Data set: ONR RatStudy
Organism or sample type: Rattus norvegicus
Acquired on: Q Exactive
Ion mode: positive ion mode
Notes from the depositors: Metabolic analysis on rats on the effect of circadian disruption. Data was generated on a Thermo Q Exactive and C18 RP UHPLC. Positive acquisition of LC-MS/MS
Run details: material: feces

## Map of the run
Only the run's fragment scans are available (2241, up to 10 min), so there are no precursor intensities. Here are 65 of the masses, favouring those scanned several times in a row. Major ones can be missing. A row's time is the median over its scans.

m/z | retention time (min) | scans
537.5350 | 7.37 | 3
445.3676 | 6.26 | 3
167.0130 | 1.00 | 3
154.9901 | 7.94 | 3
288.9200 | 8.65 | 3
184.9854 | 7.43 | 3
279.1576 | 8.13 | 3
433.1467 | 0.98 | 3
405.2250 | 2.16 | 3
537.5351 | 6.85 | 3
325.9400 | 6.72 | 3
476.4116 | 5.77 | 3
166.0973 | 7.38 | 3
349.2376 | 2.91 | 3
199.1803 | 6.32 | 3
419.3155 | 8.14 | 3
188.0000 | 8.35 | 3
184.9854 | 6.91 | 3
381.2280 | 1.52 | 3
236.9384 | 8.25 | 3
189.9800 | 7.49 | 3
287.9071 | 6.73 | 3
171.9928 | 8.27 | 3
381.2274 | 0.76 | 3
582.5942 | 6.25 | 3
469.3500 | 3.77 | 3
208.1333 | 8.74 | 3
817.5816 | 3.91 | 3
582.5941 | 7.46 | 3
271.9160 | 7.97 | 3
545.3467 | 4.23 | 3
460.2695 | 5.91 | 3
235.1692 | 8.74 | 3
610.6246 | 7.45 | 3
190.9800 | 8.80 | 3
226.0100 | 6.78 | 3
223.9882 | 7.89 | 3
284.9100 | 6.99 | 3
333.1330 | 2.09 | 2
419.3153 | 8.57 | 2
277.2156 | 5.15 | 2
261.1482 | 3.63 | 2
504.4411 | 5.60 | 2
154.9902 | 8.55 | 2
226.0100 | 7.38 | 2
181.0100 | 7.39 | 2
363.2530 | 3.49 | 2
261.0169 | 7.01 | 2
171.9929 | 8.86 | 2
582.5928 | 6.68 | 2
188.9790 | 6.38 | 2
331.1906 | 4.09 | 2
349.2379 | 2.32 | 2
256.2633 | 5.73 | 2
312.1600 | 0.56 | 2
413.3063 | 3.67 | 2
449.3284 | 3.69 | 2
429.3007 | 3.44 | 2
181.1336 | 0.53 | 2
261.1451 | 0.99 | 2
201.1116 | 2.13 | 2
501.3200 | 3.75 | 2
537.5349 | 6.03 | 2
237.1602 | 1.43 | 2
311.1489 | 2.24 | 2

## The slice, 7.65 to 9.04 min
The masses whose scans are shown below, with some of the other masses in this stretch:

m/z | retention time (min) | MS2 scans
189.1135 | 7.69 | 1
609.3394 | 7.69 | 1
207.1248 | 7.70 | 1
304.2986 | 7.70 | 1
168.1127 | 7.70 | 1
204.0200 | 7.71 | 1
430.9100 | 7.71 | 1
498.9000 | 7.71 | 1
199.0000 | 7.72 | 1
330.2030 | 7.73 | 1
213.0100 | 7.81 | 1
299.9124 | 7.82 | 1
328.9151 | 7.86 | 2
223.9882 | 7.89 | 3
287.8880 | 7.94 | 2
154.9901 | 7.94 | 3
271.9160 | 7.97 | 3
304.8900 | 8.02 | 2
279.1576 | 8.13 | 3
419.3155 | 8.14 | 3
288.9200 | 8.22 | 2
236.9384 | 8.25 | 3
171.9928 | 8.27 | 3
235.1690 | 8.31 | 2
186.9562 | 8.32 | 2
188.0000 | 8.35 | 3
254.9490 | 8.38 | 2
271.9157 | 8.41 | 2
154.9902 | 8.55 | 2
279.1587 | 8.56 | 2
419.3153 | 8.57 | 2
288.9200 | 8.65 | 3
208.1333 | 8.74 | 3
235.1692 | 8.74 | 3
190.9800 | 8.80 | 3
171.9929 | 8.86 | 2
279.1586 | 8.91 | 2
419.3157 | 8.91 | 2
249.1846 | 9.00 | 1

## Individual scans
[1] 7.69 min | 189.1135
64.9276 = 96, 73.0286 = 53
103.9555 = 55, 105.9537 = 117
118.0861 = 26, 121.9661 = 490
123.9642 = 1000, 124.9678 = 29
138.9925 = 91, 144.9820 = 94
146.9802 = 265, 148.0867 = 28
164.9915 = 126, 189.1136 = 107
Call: Ion formula C10H13N4+; adduct and structure open. A better scan would help confirm this. Much of the strong signal is not assigned to this ion.

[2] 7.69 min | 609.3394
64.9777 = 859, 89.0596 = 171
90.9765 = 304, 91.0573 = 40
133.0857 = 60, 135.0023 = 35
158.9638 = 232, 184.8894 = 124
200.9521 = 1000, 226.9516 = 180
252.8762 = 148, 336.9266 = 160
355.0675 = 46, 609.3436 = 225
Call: Ion formula C34H50NaO8+; adduct and structure open. Another ion of the same compound would help confirm this. Much of the strong signal is not assigned to this ion.

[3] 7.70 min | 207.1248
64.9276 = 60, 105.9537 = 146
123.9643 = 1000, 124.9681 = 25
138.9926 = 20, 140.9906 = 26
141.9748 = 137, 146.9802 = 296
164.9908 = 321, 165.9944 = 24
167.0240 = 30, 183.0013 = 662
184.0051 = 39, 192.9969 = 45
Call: Best ion formula, uncertain: C10H15N4O+. A better scan would help confirm this. Much of the strong signal is not assigned to this ion.

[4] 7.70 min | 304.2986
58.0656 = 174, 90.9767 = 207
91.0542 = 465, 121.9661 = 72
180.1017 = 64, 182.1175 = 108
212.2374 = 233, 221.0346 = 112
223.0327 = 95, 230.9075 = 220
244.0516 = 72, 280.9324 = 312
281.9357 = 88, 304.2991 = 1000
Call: [M]+ of C21H38N: Benzododecinium, CCCCCCCCCCCC[N+](C)(C)Cc1ccccc1, or an isomer much like it.

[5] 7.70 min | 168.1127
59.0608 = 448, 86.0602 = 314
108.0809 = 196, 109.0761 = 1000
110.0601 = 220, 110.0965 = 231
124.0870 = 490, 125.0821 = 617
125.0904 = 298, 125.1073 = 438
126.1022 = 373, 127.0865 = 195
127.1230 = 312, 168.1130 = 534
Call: Likely formula C8H13N3O ([M+H]+, ion C8H14N3O+). Estimated probability 0.83.
Peaks: 168.1130 C8H14N3O+ precursor; 127.0865 C6H11N2O+ loss of C2H3N; 126.1022 C6H12N3+ loss of C2H2O; 125.1073 C7H13N2+ loss of HNCO; 124.0870 C6H10N3+ loss of C2H4O; 110.0965 C7H12N+ loss of CH2N2O; 110.0601 C6H8NO+ loss of C2H6N2; 109.0761 C6H9N2+ loss of C2H5NO; 108.0809 C7H10N+ loss of CH4N2O; 86.0602 C4H8NO+ loss of C4H6N2; 59.0608 C2H7N2+

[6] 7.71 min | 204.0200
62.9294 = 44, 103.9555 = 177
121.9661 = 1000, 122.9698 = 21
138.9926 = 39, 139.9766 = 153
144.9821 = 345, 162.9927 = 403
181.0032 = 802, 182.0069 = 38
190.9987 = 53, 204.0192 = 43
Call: Reads as metal adduct ion. Estimated probability 0.71.

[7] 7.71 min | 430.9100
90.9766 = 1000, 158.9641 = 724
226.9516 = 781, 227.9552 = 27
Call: Reads as salt cluster ion. Estimated probability 0.80.

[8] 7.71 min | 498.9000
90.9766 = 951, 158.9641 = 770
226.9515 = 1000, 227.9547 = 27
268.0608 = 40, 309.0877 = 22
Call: Reads as salt cluster ion. Estimated probability 0.96.

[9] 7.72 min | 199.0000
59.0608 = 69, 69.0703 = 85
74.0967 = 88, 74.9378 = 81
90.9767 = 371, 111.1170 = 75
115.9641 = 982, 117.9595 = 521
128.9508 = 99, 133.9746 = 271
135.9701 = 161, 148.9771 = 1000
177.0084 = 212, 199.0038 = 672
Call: Reads as inorganic or metal-containing ion. Estimated probability 0.80.

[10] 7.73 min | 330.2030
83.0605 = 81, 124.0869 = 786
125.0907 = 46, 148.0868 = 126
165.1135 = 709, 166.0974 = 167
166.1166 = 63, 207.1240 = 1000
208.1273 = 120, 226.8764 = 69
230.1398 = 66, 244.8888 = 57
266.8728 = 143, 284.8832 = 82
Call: Candidate ion formulas, none certain: C16H24N7O+ 0.10. Small ions: 83.0605 C4H7N2+.

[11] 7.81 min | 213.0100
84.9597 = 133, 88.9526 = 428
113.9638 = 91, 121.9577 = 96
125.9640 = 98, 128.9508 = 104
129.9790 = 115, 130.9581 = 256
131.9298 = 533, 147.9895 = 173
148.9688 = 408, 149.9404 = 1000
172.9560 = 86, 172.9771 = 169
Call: Reads as inorganic or metal-containing ion. Estimated probability 0.80.

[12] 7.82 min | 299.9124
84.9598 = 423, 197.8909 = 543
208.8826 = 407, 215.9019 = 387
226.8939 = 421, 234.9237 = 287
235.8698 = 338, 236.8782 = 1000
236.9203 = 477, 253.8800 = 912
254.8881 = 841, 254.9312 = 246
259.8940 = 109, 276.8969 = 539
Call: Reads as inorganic or metal-containing ion. Estimated probability 0.80.

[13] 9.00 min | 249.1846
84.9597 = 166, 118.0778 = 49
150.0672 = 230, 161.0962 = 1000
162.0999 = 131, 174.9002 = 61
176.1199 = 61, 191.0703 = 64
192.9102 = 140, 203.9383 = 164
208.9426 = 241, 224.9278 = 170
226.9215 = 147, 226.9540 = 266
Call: Likely formula C16H24O2 ([M+H]+, ion C16H25O2+). Much of the strong signal is not assigned to this ion.

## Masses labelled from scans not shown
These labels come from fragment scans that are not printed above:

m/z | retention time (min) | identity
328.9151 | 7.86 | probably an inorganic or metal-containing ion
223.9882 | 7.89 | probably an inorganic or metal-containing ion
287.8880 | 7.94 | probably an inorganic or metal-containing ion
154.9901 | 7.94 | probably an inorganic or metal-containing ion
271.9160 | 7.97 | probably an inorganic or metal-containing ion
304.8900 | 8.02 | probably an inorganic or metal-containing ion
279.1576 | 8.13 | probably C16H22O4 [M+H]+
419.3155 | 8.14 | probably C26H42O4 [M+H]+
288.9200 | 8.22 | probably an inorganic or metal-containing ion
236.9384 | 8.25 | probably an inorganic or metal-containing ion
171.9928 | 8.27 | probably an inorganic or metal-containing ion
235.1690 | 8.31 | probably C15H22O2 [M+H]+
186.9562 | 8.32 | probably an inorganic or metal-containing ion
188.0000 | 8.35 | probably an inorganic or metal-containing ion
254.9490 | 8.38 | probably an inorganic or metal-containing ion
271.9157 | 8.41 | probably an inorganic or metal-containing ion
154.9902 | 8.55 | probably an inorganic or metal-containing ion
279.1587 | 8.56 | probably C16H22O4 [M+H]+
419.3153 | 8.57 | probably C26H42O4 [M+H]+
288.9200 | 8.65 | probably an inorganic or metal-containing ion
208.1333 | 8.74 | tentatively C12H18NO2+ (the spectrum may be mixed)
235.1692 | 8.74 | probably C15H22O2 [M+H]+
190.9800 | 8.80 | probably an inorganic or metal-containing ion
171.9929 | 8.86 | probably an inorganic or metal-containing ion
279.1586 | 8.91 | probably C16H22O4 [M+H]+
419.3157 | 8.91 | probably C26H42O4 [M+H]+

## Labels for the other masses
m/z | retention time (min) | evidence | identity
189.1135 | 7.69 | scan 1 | probably C10H13N4+ (the spectrum may be mixed)
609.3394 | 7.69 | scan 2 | probably C34H50NaO8+ (the spectrum may be mixed)
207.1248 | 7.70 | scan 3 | tentatively C10H15N4O+ (the spectrum may be mixed)
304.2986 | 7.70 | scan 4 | likely Benzododecinium or an isomer, C21H38N [M]+, usually a lab contaminant
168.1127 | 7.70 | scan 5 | probably C8H13N3O [M+H]+
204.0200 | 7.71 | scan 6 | probably a metal adduct ion
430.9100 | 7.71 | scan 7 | probably a salt cluster ion
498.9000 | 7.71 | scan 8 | probably a salt cluster ion
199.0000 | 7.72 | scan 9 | probably an inorganic or metal-containing ion
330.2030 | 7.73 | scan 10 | unlabelled
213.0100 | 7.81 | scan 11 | probably an inorganic or metal-containing ion
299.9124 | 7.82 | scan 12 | probably an inorganic or metal-containing ion
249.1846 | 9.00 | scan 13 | probably C16H24O2 [M+H]+ (the spectrum may be mixed)